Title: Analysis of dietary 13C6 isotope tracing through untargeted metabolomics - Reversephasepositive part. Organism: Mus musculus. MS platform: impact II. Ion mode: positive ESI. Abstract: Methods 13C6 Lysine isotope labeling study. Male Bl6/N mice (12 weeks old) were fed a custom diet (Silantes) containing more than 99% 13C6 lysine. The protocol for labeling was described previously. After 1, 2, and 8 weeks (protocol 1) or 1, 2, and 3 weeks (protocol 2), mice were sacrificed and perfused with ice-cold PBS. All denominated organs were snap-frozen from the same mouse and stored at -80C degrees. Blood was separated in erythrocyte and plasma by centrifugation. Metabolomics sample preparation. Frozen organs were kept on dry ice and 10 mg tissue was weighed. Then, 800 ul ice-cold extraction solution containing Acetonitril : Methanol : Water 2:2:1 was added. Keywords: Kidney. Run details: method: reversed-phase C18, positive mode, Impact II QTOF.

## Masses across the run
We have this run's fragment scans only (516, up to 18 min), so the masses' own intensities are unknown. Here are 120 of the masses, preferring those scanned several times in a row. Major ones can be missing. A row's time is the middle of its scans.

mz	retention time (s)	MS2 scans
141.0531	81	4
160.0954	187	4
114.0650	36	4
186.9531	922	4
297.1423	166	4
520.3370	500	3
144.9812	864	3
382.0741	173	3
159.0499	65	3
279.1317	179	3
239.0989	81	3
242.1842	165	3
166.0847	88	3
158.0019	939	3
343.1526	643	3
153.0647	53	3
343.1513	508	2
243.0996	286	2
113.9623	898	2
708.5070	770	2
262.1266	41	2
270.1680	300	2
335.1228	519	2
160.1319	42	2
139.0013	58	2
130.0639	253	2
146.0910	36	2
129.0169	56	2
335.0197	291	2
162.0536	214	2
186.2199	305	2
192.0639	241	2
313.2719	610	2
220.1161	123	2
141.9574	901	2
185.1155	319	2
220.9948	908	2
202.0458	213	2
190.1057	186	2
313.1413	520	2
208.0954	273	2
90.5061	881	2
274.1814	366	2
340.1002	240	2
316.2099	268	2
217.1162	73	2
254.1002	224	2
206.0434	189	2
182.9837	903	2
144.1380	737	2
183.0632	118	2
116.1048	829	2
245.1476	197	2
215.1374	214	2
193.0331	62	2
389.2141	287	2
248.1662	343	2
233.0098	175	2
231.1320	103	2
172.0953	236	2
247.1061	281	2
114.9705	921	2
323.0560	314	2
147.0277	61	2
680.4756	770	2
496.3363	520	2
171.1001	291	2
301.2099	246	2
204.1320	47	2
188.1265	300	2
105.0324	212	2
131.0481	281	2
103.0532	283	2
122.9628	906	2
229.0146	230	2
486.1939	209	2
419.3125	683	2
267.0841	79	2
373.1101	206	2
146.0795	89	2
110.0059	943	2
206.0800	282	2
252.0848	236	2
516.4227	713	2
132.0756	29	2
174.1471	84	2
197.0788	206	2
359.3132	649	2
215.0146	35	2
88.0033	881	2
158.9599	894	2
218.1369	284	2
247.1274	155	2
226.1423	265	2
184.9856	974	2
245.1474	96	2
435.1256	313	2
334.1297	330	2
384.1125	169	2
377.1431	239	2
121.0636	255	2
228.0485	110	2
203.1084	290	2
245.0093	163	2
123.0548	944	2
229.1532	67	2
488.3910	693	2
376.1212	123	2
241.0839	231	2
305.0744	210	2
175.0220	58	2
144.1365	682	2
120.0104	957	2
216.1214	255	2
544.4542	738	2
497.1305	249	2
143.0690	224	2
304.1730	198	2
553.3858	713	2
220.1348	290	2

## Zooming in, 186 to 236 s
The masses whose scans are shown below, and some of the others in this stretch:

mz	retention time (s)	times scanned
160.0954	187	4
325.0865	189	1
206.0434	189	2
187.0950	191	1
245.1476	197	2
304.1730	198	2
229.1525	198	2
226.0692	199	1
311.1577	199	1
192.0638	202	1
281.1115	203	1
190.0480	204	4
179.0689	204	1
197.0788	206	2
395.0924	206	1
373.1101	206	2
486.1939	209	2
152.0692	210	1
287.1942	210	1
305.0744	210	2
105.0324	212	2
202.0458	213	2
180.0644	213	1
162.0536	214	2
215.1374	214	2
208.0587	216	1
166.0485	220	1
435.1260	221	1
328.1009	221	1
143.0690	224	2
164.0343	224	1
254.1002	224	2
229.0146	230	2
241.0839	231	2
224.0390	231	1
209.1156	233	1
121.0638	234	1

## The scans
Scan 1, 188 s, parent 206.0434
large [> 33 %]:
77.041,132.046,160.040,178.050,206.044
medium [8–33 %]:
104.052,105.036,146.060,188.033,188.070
Tentatively xanthurenic acid, O=C(O)c1cc(O)c2cccc(O)c2n1 (C10H7NO4, [M+H]+). A better scan would help confirm this. (p = 0.59).
Candidates for C10H7NO4 [M+H]+, with the chance of each:
- xanthurenic acid, O=C(O)c1cc(O)c2cccc(O)c2n1 (59%)
- other (41%)
Peaks:
- 132.046 C8H6NO+ loss of C2H2O3
- 160.040 C9H6NO2+ loss of CH2O2
- 178.050 C9H8NO3+ loss of CO
- 206.044 C10H8NO4+ precursor

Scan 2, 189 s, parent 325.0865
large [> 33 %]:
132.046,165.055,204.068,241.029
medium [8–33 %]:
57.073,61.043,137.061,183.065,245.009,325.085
Fragments with one fitting formula: 137.061 C8H9O2+. No confident formula. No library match.

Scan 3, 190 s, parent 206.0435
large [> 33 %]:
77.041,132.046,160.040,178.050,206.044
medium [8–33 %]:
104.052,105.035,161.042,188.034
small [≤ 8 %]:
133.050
C10H8NO4+; most likely C10H7NO4 as [M+H]+. No structure assigned. (p = 0.97).
Peaks:
- 105.035 C7H5O+ loss of C3H3NO3
- 132.046 C8H6NO+ loss of C2H2O3
- 160.040 C9H6NO2+ loss of CH2O2
- 178.050 C9H8NO3+ loss of CO
- 188.034 C10H6NO3+ loss of H2O
- 206.044 C10H8NO4+ precursor

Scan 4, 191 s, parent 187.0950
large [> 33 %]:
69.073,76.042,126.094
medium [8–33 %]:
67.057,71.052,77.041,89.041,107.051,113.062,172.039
Tentative composition C9H15O4+. Some main peaks are unassigned, so the spectrum may be mixed.

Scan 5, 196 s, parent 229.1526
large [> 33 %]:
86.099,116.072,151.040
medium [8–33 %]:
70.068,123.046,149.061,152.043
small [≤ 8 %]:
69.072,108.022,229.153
C11H21N2O3+; most likely C11H20N2O3 as [M+H]+. No structure assigned. Some main peaks are unassigned, so the spectrum may be mixed.

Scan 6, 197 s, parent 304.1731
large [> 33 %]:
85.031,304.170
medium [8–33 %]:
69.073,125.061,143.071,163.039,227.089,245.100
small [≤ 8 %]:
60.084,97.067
No confident formula. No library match.

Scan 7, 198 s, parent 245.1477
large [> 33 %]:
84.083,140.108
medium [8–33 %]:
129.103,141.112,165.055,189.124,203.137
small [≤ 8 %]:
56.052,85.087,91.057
Tentative composition C11H21N2O4+. This spectrum alone may not be enough to confirm it.

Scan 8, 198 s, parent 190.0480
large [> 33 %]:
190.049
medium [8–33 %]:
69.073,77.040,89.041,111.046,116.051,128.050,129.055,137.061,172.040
Mass differences fit H2O to 172.040, C2H2O3 to 116.051. Fragments with one fitting formula: 111.046 C6H7O2+. No confident formula. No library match.

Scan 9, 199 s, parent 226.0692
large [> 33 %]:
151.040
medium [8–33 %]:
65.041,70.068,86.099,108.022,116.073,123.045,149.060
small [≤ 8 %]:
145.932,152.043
Tentative composition C10H12NO5+. This spectrum alone may not be enough to confirm it. (p = 0.82).
Peaks:
- 123.045 C7H7O2+ loss of C3H5NO3
- 149.060 C9H9O2+ loss of CH3NO3
- 151.040 C8H7O3+ loss of C2H5NO2

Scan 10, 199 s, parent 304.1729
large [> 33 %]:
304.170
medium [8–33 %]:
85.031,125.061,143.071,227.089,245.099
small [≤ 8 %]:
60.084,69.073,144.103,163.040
No confident formula. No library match.

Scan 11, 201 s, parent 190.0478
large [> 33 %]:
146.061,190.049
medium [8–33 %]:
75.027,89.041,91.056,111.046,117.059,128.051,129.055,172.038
Mass differences fit CO2 to 146.061. No confident formula. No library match.

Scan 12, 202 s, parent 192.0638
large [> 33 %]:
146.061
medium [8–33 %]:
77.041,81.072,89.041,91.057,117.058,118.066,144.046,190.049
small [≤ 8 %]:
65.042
C10H10NO3+; most likely C10H9NO3 as [M+H]+. No structure assigned. (p = 0.92).
Peaks:
- 117.058 C8H7N+•
- 118.066 C8H8N+ loss of C2H2O3
- 144.046 C9H6NO+ loss of CH4O2
- 146.061 C9H8NO+ loss of CH2O2

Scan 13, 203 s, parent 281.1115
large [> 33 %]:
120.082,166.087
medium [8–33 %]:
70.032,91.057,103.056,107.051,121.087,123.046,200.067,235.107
Fragments with one fitting formula: 123.046 C7H7O2+, 120.082 C8H10N+. No confident formula. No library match.

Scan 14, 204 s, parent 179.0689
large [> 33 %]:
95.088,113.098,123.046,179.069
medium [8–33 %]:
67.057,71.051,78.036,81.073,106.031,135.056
Fragments with one fitting formula: 123.046 C7H7O2+. No confident formula. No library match.

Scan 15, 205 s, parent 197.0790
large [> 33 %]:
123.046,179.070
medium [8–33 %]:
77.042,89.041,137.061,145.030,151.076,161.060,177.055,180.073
C10H13O4+; most likely C10H12O4 as [M+H]+. No structure assigned. (p = 0.99).
Candidates for C10H12O4 [M+H]+, with the chance of each:
- 4-(3,5-dihydroxyphenyl)butanoic acid, O=C(O)CCCc1cc(O)cc(O)c1 (in silico) (10%)
- other (90%)
Peaks:
- 123.046 C7H7O2+ loss of C3H6O2
- 137.061 C8H9O2+ loss of C2H4O2
- 145.030 C9H5O2+
- 151.076 C9H11O2+ loss of CH2O2
- 161.060 C10H9O2+ loss of 2 H2O

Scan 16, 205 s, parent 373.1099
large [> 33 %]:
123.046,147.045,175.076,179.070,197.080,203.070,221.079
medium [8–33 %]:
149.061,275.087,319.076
Mass differences fit C6H8O6 to 197.080. Fragments with one fitting formula: 123.046 C7H7O2+. No confident formula. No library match.

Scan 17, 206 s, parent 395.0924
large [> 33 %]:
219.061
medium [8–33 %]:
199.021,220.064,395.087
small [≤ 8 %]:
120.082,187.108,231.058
Ion formula C16H20NaO10+; adduct and structure open. This ion alone may not settle the call.

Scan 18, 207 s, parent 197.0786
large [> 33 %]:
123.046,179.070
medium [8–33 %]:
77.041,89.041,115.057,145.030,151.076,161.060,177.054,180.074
C10H13O4+; most likely C10H12O4 as [M+H]+. No structure assigned. A better scan would help confirm this. (p = 0.92).
Peaks:
- 123.046 C7H7O2+ loss of C3H6O2
- 145.030 C9H5O2+
- 151.076 C9H11O2+ loss of CH2O2
- 161.060 C10H9O2+ loss of 2 H2O

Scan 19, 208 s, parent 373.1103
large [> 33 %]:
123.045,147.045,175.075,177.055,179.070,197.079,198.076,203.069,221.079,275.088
C16H21O10+; most likely C16H20O10 as [M+H]+. No structure assigned.

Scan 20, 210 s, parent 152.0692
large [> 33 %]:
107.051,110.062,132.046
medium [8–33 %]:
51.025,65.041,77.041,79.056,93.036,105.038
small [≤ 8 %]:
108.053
Tentative composition C8H10NO2+. This spectrum alone may not be enough to confirm it. Some main peaks are unassigned, so the spectrum may be mixed.

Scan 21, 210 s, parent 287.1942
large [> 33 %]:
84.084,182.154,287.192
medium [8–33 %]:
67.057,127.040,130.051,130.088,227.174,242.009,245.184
No confident formula. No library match.

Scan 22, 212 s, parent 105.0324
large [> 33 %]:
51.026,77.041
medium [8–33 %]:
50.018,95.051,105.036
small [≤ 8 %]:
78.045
Tentative composition C7H5O+. This spectrum alone may not be enough to confirm it.

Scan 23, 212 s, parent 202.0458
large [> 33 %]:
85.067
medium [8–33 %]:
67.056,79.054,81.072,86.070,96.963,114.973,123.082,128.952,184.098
Ion formula C9H9NNaO3+; adduct and structure open. This ion alone may not settle the call. Some main peaks are unassigned, so the spectrum may be mixed.

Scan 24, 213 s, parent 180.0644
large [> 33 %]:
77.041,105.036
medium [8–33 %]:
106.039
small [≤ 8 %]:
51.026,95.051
Tentative composition C9H10NO3+. A better scan would help confirm this. Some main peaks are unassigned, so the spectrum may be mixed.

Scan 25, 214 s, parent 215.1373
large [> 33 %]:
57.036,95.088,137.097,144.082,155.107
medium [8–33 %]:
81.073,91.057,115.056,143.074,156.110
C10H19N2O3+; most likely C10H18N2O3 as [M+H]+. No structure assigned. (p = 0.91).
Candidates for C10H18N2O3 [M+H]+, with the chance of each:
- Dethiobiotin, CC1NC(=O)NC1CCCCCC(=O)O (23%)
- other (77%)
Peaks:
- 137.097 C9H13O+ loss of CH6N2O2
- 143.074 C10H9N+•
- 144.082 C10H10N+
- 155.107 C9H15O2+ loss of CH4N2O

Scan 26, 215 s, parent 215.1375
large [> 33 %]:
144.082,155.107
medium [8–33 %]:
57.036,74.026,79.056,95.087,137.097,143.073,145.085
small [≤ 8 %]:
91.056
C10H19N2O3+; most likely C10H18N2O3 as [M+H]+. No structure assigned. (p = 0.91).
Candidates for C10H18N2O3 [M+H]+, with the chance of each:
- Dethiobiotin, CC1NC(=O)NC1CCCCCC(=O)O (23%)
- other (77%)
Peaks:
- 95.087 C7H11+ loss of C3H8N2O3
- 137.097 C9H13O+ loss of CH6N2O2
- 143.073 C10H9N+•
- 144.082 C10H10N+
- 155.107 C9H15O2+ loss of CH4N2O

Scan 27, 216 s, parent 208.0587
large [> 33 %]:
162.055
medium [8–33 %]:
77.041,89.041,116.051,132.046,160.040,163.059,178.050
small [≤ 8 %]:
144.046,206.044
C10H10NO4+; most likely C10H9NO4 as [M+H]+. No structure assigned. (p = 0.95).
Candidates for C10H9NO4 [M+H]+, with the chance of each:
- JS-1, O=C(O)C1Cc2cc(O)c(O)cc2C=N1 (6%)
- 6,7-dihydro-5H-[1,3]dioxolo[4,5-f]indole-6-carboxylic acid, O=C(O)C1Cc2cc3c(cc2N1)OCO3 (5%)
- other (89%)
Peaks:
- 116.051 C8H6N+ loss of C2H4O4
- 132.046 C8H6NO+ loss of C2H4O3
- 144.046 C9H6NO+ loss of CH2O2 + H2O
- 160.040 C9H6NO2+ loss of CH4O2
- 162.055 C9H8NO2+ loss of CH2O2
- 178.050 C9H8NO3+ loss of CH2O

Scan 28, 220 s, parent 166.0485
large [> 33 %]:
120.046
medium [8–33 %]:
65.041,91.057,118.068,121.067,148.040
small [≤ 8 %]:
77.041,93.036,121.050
Tentative composition C8H8NO3+. This spectrum alone may not be enough to confirm it.

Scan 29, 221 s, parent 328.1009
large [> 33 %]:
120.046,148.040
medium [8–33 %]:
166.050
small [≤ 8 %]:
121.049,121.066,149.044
C14H18NO8+; most likely C14H17NO8 as [M+H]+. No structure assigned. (p = 0.98).
Candidates for C14H17NO8 [M+H]+, with the chance of each:
- HBOA + O-Hex, O=C1Nc2ccccc2OC1OC1OC(CO)C(O)C(O)C1O (37%)
- O=C1Oc2ccccc2NC1OC1OC(CO)C(O)C(O)C1O (11%)
- other (52%)
Peaks:
- 120.046 C7H6NO+
- 121.066 C8H9O+
- 148.040 C8H6NO2+ loss of C6H12O6
- 166.050 C8H8NO3+ loss of C6H10O5

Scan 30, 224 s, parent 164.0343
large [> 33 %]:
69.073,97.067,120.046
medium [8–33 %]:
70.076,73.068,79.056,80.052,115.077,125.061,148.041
Tentative composition C8H6NO3+. This spectrum alone may not be enough to confirm it. Some main peaks are unassigned, so the spectrum may be mixed.

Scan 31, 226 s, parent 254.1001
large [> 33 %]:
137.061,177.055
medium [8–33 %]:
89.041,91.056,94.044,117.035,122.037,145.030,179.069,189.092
Ion formula C12H16NO5+; adduct and structure open. (p = 0.98).
Peaks:
- 117.035 C8H5O+ loss of C4H11NO4
- 122.037 C7H6O2+•
- 137.061 C8H9O2+ loss of C4H7NO3
- 145.030 C9H5O2+
- 177.055 C10H9O3+ loss of C2H7NO2

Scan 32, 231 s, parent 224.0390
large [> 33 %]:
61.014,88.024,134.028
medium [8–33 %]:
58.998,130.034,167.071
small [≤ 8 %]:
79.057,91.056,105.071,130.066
Tentative composition C7H14NO3S2+. This spectrum alone may not be enough to confirm it. Some main peaks are unassigned, so the spectrum may be mixed.

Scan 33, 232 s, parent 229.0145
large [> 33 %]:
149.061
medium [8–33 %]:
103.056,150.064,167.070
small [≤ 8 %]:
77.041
Mass differences fit SO3 to 149.061. Tentative formulas, best first: C9H9O5S+ 0.20. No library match.

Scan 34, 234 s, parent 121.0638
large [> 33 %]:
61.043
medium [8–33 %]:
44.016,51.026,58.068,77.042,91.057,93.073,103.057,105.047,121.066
Tentative composition C8H9O+. This spectrum alone may not be enough to confirm it. Some main peaks are unassigned, so the spectrum may be mixed.

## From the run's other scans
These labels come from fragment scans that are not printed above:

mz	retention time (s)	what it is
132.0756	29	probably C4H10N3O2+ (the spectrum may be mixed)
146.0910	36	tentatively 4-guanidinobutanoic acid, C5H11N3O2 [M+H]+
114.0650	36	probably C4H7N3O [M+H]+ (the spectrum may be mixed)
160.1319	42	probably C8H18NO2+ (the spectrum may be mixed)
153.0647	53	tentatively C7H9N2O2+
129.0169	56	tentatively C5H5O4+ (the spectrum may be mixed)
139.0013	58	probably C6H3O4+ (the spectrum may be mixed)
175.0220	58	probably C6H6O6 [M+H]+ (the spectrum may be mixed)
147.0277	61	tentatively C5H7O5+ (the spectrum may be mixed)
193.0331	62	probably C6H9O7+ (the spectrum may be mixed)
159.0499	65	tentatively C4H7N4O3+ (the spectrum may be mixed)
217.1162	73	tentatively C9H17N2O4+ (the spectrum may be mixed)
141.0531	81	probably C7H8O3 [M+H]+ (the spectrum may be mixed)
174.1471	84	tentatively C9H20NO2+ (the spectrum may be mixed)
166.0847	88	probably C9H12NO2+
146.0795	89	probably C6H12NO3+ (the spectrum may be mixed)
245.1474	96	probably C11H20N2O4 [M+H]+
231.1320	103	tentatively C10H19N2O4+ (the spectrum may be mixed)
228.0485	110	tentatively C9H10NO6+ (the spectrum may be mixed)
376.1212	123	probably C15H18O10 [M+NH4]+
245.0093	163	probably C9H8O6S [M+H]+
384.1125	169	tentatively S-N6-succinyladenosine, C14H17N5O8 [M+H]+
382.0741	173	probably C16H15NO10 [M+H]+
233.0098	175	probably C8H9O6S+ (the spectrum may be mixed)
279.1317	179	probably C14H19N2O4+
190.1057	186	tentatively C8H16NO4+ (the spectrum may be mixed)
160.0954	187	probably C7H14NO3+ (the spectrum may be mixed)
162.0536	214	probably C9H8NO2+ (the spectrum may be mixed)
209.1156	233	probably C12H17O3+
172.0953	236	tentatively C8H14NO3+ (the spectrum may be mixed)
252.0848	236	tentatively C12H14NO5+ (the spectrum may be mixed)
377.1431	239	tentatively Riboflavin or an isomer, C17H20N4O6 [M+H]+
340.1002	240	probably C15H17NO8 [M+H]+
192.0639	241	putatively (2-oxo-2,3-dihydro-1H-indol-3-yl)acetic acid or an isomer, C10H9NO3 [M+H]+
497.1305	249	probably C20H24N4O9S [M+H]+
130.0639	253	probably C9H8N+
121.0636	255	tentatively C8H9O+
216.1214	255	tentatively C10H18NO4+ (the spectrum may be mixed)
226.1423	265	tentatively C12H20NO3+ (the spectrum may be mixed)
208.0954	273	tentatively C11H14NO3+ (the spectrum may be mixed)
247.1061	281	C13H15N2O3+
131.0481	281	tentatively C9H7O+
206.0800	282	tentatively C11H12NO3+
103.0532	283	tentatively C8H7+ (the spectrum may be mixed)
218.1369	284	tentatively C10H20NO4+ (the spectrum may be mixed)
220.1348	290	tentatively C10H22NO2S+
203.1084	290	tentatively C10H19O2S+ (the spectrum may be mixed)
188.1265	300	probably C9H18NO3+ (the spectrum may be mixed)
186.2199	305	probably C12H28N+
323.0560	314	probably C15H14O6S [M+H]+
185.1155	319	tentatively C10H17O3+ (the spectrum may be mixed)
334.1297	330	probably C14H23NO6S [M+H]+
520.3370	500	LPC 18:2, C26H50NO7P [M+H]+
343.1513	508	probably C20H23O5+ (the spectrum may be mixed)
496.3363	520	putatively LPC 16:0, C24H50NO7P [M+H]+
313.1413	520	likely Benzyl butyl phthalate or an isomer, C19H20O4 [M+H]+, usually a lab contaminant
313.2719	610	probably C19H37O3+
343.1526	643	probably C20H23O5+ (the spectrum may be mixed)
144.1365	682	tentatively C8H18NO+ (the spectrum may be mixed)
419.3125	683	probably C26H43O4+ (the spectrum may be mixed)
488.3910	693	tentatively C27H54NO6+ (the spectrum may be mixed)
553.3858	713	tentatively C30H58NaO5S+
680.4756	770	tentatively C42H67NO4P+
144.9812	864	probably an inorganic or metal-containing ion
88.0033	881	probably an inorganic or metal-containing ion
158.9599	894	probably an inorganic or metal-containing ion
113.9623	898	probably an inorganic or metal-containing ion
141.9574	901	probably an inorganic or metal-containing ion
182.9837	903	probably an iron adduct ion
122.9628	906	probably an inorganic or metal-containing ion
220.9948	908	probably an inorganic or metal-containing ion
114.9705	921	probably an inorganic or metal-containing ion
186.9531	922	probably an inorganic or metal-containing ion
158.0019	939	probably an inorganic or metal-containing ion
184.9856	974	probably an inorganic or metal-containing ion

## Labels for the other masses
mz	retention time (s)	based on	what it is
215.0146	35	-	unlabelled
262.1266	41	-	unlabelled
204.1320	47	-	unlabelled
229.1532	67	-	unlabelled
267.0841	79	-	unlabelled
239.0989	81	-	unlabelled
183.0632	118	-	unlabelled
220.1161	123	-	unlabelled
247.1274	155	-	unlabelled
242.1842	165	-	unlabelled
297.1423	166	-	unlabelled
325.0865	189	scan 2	unlabelled
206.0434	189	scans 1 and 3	tentatively xanthurenic acid, C10H7NO4 [M+H]+
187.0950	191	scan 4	tentatively C9H15O4+ (the spectrum may be mixed)
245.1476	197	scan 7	tentatively C11H21N2O4+
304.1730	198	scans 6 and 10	unlabelled
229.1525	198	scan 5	probably C11H20N2O3 [M+H]+ (the spectrum may be mixed)
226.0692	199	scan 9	tentatively C10H12NO5+
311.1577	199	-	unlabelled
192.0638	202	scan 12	probably C10H9NO3 [M+H]+
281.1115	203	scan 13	unlabelled
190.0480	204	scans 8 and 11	unlabelled
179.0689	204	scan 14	unlabelled
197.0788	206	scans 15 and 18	probably C10H12O4 [M+H]+
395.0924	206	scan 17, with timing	probably [M+Na]+ of the molecule that gives 373.1101 (C16H20O10)
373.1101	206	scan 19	probably C16H20O10 [M+H]+
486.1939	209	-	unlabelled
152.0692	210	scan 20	tentatively C8H10NO2+ (the spectrum may be mixed)
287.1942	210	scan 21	unlabelled
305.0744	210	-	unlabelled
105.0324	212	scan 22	tentatively C7H5O+
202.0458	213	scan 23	probably C9H9NNaO3+ (the spectrum may be mixed)
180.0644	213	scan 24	tentatively C9H10NO3+ (the spectrum may be mixed)
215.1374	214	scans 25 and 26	probably C10H18N2O3 [M+H]+
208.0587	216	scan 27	probably C10H9NO4 [M+H]+
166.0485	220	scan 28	tentatively C8H8NO3+
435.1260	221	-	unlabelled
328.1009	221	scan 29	probably C14H17NO8 [M+H]+
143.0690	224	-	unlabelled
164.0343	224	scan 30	tentatively C8H6NO3+ (the spectrum may be mixed)
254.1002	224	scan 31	C12H16NO5+
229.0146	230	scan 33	unlabelled
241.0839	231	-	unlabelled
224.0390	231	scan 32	tentatively C7H14NO3S2+ (the spectrum may be mixed)
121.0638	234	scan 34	tentatively C8H9O+ (the spectrum may be mixed)
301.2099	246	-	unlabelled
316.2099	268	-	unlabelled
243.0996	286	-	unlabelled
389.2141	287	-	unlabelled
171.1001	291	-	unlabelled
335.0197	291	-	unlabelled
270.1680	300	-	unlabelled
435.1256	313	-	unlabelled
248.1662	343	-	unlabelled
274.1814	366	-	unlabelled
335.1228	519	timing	probably [M+Na]+ of the molecule that gives 313.1413 (likely Benzyl butyl phthalate or an isomer), usually a lab contaminant
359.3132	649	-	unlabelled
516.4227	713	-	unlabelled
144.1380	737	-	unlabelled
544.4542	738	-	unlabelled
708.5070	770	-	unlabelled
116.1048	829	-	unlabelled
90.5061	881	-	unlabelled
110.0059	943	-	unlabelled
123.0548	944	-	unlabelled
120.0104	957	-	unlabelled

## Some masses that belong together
- At 206 s, 2 masses probably come from one molecule, C16H20O10: 373.1101 [M+H]+ and 395.0924 [M+Na]+.
- At 520 s, 2 masses probably come from one molecule, likely Benzyl butyl phthalate or an isomer (C19H20O4), usually a lab contaminant: 313.1413 [M+H]+ and 335.1228 [M+Na]+.